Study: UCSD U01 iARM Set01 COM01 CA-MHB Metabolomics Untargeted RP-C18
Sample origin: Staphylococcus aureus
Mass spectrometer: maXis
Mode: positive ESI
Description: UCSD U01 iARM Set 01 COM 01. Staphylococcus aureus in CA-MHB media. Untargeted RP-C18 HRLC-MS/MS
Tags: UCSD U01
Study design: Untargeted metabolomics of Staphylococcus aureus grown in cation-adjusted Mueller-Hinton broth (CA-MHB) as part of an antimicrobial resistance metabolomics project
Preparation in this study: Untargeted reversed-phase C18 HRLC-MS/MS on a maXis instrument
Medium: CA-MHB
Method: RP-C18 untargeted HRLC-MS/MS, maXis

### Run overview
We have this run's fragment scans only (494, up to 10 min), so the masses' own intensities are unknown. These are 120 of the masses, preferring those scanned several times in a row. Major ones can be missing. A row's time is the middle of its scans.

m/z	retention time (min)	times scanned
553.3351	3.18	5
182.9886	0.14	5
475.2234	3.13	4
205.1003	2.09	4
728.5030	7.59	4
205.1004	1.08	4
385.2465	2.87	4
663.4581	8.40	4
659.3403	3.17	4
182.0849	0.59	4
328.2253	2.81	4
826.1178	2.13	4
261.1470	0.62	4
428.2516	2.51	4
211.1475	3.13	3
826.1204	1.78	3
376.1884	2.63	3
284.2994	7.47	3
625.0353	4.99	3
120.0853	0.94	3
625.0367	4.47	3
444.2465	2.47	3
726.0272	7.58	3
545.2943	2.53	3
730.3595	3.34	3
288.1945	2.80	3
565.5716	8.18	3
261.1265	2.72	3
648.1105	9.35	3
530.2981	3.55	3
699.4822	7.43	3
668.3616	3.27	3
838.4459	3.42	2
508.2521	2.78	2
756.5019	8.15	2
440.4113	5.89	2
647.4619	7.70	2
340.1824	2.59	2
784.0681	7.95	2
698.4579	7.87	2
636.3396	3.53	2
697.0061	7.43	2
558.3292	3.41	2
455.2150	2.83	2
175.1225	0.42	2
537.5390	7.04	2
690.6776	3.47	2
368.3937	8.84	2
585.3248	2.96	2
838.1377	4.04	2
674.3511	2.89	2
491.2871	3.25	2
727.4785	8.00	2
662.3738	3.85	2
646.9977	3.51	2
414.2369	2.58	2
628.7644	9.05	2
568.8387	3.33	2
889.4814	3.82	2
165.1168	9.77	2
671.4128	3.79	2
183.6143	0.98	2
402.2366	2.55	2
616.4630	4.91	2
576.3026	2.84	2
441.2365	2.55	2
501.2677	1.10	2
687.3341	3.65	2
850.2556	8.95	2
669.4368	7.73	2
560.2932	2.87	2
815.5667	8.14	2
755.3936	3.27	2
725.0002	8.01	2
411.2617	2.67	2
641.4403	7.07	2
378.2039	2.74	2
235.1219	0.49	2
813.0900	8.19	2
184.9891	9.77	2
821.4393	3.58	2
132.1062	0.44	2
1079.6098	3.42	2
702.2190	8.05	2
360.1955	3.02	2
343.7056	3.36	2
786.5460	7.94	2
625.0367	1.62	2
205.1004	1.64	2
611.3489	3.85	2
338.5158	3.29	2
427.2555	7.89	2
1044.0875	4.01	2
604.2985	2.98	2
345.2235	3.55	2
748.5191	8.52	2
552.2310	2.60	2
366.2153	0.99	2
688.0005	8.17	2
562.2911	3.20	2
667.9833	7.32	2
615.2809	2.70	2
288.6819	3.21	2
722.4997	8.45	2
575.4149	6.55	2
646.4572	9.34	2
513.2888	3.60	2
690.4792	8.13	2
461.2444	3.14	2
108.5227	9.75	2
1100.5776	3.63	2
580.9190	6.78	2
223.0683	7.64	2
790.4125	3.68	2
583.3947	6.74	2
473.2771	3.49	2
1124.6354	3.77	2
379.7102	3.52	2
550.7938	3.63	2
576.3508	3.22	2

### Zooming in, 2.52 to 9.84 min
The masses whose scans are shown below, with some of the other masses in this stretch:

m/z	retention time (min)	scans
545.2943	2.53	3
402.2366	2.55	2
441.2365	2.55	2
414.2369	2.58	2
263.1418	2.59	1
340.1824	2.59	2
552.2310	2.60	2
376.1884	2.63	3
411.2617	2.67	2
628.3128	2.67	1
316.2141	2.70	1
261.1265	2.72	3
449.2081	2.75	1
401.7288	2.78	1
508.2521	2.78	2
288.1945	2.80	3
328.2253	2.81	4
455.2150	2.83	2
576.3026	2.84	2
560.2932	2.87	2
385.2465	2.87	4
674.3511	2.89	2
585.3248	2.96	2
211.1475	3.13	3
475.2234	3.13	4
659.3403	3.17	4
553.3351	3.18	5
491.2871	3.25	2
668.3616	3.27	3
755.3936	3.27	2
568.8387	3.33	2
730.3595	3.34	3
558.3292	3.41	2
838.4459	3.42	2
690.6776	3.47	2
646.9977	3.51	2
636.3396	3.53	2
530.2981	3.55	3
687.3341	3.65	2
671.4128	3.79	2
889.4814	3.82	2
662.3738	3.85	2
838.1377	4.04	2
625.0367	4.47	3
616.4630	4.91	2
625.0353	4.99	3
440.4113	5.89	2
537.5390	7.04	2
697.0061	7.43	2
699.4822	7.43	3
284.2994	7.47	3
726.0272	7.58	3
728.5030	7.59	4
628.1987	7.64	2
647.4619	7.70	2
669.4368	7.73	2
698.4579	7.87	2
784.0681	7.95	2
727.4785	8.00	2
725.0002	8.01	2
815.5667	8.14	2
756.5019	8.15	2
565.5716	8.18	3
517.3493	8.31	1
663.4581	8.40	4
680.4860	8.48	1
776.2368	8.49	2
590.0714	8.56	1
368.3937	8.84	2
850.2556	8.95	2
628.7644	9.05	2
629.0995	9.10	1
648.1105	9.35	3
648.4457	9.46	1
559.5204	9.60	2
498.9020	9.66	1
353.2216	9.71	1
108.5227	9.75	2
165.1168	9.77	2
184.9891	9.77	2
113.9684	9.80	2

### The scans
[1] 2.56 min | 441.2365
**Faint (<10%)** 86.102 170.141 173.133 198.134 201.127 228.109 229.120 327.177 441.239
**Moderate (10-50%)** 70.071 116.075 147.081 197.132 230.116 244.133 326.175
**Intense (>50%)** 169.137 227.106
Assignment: Likely formula C20H32N4O7 ([M+H]+, ion C20H33N4O7+). A better scan would help confirm this.
Annotated peaks: 147.081 C10H11O+ | 173.133 C13H17+ | 197.132 C15H17+ | 201.127 C14H17O+ | 227.106 C15H15O2+ | 229.120 C10H17N2O4+ | 244.133 C15H18NO2+ | 441.239 precursor

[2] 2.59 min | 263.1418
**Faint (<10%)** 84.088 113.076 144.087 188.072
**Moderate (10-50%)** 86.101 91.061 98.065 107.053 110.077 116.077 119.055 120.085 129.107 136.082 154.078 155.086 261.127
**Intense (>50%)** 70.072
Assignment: Best ion formula, uncertain: C14H19N2O3+. This spectrum alone may not be enough to confirm it. Some main peaks are unassigned, so the spectrum may be mixed.

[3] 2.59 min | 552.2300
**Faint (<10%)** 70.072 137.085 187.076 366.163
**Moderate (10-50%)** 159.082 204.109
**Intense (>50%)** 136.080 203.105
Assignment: [M+H]+ of C24H33N5O10; a weak lead is CC(NC(=O)C(N)CC(=O)O)C(=O)NC(Cc1ccc(O)cc1)C(=O)N1CCCC1C(=O)NC(CO)C(=O)O or something close to it. Likely class: Polypeptides.
Ranked candidates for C24H33N5O10 [M+H]+: CC(NC(=O)C(N)CC(=O)O)C(=O)NC(Cc1ccc(O)cc1)C(=O)N1CCCC1C(=O)NC(CO)C(=O)O 24% | NCC(=O)NC(CCC(=O)O)C(=O)NC(Cc1ccc(O)cc1)C(=O)N1CCCC1C(=O)NC(CO)C(=O)O (in silico) 3% | none of these 73%
Annotated peaks: 159.082 C11H11O+ | 187.076 C12H11O2+ | 366.163 C12H24N5O8+

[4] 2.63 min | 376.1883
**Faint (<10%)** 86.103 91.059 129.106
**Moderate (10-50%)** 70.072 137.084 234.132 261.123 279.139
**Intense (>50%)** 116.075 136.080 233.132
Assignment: Ion formula C19H26N3O5+; adduct and structure open. Some main peaks are unassigned, so the spectrum may be mixed.

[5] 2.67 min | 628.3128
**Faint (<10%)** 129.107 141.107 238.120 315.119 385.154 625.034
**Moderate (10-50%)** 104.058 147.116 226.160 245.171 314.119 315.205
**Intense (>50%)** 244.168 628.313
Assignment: Likely formula C27H45N7O8S ([M+H]+, ion C27H46N7O8S+).
Ranked candidates for C27H45N7O8S [M+H]+: CSCCC(NC(=O)C(C)NC(=O)C1CCC(=O)N1)C(=O)NC(C)C(=O)N1CCCC1C(=O)NC(CCCCN)C(=O)O (in silico) 19% | none of these 81%
Annotated peaks: 147.116 C11H15+ | 226.160 C16H20N+ | 238.120 C11H16N3O3+ | 385.154 C16H25N4O5S+ | 628.313 precursor

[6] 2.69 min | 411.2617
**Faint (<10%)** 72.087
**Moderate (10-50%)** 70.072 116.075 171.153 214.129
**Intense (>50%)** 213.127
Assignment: [M+H]+ of C20H34N4O5; a weak lead is CC(C)C(N)C(=O)NC(C(=O)N1CCCC1C(=O)N1CCCC1C(=O)O)C(C)C or something close to it. Likely class: Polypeptides. A better scan would help confirm this.
Annotated peaks: 213.127 C15H17O+

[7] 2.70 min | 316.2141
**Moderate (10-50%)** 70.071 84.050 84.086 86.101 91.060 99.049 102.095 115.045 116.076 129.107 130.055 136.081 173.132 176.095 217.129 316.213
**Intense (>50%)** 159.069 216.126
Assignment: Best ion formula, uncertain: C16H30NO5+. A better scan would help confirm this. Some main peaks are unassigned, so the spectrum may be mixed.

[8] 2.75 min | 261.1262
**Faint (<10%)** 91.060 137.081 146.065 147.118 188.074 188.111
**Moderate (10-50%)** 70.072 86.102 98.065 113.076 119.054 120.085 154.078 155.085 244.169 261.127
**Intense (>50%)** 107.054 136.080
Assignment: Best ion formula, uncertain: C14H17N2O3+. A better scan would help confirm this. Some main peaks are unassigned, so the spectrum may be mixed.

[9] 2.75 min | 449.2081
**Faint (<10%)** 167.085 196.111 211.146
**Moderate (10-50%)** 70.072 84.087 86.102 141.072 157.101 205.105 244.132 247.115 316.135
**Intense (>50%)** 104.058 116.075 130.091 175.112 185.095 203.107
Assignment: [M+H]+ of C18H32N4O7S; a weak lead is CSCCC(NC(=O)C(NC(=O)C(N)C(C)O)C(C)O)C(=O)N1CCCC1C(=O)O or something close to it. Likely class: Carboxylic acids and derivatives.
Annotated peaks: 157.101 C12H13+ | 175.112 C12H15O+ | 185.095 C13H13O+ | 203.107 C13H15O2+ | 205.105 C13H17S+ | 244.132 C15H18NO2+ | 247.115 C15H19OS+

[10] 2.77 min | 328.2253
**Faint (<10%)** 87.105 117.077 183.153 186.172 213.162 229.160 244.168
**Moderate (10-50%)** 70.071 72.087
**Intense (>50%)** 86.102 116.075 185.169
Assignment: Best ion formula, uncertain: C16H30N3O4+. Some main peaks are unassigned, so the spectrum may be mixed.

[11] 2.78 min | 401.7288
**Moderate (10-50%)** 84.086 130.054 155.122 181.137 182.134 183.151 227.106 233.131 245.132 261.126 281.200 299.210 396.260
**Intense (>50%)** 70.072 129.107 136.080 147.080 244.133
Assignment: No annotation.

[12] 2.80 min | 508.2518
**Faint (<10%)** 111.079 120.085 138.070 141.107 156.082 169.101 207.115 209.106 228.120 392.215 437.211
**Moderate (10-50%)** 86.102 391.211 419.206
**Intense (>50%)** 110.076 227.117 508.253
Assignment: Likely formula C22H33N7O7 ([M+H]+, ion C22H34N7O7+).

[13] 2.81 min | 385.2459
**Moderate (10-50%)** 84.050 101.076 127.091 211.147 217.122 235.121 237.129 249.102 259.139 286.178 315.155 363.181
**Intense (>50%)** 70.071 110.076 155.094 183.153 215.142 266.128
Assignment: Ion formula C18H33N4O5+; adduct and structure open. A better scan would help confirm this. Some main peaks are unassigned, so the spectrum may be mixed.

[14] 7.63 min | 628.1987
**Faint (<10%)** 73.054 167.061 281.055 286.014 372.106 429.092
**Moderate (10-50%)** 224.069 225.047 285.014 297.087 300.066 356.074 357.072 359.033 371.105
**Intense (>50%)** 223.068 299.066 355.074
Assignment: Reads as siloxane background ion.

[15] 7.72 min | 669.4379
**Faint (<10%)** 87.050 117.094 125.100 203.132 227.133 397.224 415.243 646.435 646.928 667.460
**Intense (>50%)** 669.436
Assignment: Ion formula C42H63NaO3P+; adduct and structure open. This ion alone may not settle the call.

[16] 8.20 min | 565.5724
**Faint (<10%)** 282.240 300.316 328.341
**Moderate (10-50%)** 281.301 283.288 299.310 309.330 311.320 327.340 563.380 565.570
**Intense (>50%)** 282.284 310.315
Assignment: Best ion formula, uncertain: C36H73N2O2+. A better scan would help confirm this. Some main peaks are unassigned, so the spectrum may be mixed.

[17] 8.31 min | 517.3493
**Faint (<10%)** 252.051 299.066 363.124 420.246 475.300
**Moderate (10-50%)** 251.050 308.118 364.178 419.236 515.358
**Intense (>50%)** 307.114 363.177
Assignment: Tentative formulas, best first: C38H45O+, score 0.34.

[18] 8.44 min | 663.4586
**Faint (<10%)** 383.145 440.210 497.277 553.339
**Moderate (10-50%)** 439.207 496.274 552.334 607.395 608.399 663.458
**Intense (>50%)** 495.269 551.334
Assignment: [M+H]+, C42H63O4P, c1(C(C)(C)C)cc(C(C)(C)C)ccc1OP(=O)(Oc1ccc(C(C)(C)C)cc1C(C)(C)C)Oc1ccc(C(C)(C)C)cc1C(C)(C)C, Tris(2,4-di-tert-butylphenyl)phosphate [level 2]. Class: Organic acids and derivatives > Organic phosphoric acids and derivatives.
Annotated peaks: 439.207 C26H32O4P+ | 495.269 C30H40O4P+ | 607.395 C38H56O4P+ | 663.458 precursor

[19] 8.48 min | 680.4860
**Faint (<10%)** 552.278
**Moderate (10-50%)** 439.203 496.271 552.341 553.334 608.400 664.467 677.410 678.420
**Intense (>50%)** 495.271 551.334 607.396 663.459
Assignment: Comes out with scan 18, and together they fit one molecule, C42H63O4P, as [M+H]+ there and [M+NH4]+ here. That would make the ion C42H67NO4P+.
Annotated peaks: 439.203 C26H32O4P+ | 607.396 C38H56O4P+ | 663.459 C42H64O4P+

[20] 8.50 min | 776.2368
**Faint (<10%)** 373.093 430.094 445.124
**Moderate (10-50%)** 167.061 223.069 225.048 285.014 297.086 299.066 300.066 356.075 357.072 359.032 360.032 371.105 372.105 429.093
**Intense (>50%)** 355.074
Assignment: Reads as siloxane background ion.

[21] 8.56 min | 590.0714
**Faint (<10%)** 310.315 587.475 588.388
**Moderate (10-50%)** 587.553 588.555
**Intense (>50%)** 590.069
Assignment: Reads as inorganic or metal-containing ion. A better scan would help confirm this.

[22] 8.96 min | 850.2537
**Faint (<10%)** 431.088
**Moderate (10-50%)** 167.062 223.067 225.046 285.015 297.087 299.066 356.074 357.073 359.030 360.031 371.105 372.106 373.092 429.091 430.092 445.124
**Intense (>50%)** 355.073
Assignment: Reads as siloxane background ion.

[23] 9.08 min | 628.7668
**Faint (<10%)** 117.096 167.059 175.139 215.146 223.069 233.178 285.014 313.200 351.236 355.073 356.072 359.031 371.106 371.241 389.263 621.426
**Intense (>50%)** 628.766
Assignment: Reads as siloxane background ion. A better scan would help confirm this.

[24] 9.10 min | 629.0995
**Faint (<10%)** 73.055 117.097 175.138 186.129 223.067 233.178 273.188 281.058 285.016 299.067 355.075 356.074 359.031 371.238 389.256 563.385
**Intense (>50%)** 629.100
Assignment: Reads as siloxane background ion. A better scan would help confirm this.

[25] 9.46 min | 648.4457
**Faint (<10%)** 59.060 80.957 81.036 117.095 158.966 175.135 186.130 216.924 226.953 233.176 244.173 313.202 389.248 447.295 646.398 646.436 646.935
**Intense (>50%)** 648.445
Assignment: Unassigned.

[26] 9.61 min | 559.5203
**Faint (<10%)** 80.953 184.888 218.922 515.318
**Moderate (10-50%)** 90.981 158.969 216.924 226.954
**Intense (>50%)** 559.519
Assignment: Reads as inorganic or metal-containing ion.

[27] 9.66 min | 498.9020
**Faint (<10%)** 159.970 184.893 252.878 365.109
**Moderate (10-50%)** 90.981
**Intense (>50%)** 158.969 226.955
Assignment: Reads as salt cluster ion.

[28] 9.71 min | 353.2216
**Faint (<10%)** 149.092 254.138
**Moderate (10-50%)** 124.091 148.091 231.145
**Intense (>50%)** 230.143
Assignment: Reads as magnesium adduct ion (MgC13H35N3O4S+). A better scan would help confirm this.

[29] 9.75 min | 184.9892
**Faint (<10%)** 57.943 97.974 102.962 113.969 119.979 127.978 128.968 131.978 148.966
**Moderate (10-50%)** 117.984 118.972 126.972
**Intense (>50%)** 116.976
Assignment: Reads as inorganic or metal-containing ion.

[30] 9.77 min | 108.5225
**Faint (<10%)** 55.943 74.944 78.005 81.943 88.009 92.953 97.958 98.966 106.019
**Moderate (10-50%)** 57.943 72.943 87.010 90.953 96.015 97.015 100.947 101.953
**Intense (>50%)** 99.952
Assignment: Reads as inorganic or metal-containing ion.

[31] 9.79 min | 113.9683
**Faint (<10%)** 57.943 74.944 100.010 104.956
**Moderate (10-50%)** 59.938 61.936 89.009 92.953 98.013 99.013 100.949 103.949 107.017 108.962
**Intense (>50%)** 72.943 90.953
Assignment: Reads as inorganic or metal-containing ion.

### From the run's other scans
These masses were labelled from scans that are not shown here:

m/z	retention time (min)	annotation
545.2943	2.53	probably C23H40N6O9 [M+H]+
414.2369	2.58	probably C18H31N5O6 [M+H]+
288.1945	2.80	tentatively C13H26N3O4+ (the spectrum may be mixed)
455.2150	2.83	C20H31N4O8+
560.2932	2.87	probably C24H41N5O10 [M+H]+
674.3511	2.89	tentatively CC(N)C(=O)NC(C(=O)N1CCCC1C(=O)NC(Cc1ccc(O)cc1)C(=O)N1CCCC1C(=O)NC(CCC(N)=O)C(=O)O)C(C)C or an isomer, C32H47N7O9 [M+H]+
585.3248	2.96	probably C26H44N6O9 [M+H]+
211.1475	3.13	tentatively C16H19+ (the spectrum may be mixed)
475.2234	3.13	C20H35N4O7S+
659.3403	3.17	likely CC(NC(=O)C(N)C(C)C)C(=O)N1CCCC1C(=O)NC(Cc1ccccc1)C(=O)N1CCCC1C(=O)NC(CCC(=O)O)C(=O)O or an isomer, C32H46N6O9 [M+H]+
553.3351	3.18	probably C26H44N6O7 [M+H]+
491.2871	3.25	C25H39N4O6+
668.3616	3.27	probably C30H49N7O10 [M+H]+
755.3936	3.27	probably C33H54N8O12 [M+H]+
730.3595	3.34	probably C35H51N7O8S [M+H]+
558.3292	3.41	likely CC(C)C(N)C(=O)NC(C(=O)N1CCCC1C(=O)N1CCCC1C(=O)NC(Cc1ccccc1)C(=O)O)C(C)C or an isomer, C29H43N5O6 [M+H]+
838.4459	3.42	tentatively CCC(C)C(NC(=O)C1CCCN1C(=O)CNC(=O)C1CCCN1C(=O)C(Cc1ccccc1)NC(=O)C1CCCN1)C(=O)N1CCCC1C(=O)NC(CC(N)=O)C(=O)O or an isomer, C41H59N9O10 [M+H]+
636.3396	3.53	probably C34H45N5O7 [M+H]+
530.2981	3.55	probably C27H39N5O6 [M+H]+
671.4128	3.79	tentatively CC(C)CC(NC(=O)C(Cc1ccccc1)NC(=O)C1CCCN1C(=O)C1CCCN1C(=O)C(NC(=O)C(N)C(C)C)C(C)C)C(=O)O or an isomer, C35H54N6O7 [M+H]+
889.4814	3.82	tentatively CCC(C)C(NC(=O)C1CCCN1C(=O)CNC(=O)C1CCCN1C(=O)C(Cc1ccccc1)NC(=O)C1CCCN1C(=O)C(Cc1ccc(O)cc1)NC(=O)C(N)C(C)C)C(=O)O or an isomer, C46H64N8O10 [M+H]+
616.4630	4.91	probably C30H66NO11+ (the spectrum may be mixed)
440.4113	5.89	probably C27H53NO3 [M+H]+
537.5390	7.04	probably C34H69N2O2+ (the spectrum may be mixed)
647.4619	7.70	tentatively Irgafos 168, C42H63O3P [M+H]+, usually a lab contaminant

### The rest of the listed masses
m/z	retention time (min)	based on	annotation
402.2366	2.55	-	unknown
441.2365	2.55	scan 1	probably C20H32N4O7 [M+H]+
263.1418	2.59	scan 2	tentatively C14H19N2O3+ (the spectrum may be mixed)
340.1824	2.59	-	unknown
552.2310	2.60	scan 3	tentatively CC(NC(=O)C(N)CC(=O)O)C(=O)NC(Cc1ccc(O)cc1)C(=O)N1CCCC1C(=O)NC(CO)C(=O)O or an isomer, C24H33N5O10 [M+H]+
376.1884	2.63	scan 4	probably C19H26N3O5+ (the spectrum may be mixed)
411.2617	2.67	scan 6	tentatively CC(C)C(N)C(=O)NC(C(=O)N1CCCC1C(=O)N1CCCC1C(=O)O)C(C)C or an isomer, C20H34N4O5 [M+H]+
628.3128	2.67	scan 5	probably C27H45N7O8S [M+H]+
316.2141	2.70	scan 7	tentatively C16H30NO5+ (the spectrum may be mixed)
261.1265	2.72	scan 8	tentatively C14H17N2O3+ (the spectrum may be mixed)
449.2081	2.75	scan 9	tentatively CSCCC(NC(=O)C(NC(=O)C(N)C(C)O)C(C)O)C(=O)N1CCCC1C(=O)O or an isomer, C18H32N4O7S [M+H]+
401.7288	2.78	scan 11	unknown
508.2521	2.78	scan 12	probably C22H33N7O7 [M+H]+
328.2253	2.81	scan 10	tentatively C16H30N3O4+ (the spectrum may be mixed)
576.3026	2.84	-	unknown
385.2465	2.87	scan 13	probably C18H33N4O5+ (the spectrum may be mixed)
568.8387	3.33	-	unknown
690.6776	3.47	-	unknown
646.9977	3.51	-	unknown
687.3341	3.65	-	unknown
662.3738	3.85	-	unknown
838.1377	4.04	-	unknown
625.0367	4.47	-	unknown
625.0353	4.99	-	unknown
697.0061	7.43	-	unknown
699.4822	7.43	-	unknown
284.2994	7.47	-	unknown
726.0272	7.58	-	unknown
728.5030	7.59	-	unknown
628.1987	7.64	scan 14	probably a siloxane background ion
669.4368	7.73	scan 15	probably C42H63NaO3P+
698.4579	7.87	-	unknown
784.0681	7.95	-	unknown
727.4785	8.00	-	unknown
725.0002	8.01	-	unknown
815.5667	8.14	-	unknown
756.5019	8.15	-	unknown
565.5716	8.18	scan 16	tentatively C36H73N2O2+ (the spectrum may be mixed)
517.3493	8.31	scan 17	unknown
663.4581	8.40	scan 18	putatively Tris(2,4-di-tert-butylphenyl)phosphate, C42H63O4P [M+H]+, usually a lab contaminant
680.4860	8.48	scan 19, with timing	probably [M+NH4]+ of the molecule that gives 663.4581 (putatively Tris(2,4-di-tert-butylphenyl)phosphate), usually a lab contaminant
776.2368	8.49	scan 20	probably a siloxane background ion
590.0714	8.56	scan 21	probably an inorganic or metal-containing ion
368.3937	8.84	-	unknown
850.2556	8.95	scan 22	probably a siloxane background ion
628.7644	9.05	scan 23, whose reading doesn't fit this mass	unknown
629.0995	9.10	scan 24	probably a siloxane background ion
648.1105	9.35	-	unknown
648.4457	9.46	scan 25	unknown
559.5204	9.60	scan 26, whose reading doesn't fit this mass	unknown
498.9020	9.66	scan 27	probably a salt cluster ion
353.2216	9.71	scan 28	probably a magnesium adduct ion
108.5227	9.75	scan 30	probably an inorganic or metal-containing ion
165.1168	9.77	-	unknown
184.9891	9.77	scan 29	probably an inorganic or metal-containing ion
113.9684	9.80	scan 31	probably an inorganic or metal-containing ion

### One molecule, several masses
- At 8.40 min, 2 masses probably come from one molecule, putatively Tris(2,4-di-tert-butylphenyl)phosphate (C42H63O4P), usually a lab contaminant: 663.4581 [M+H]+ and 680.4860 [M+NH4]+.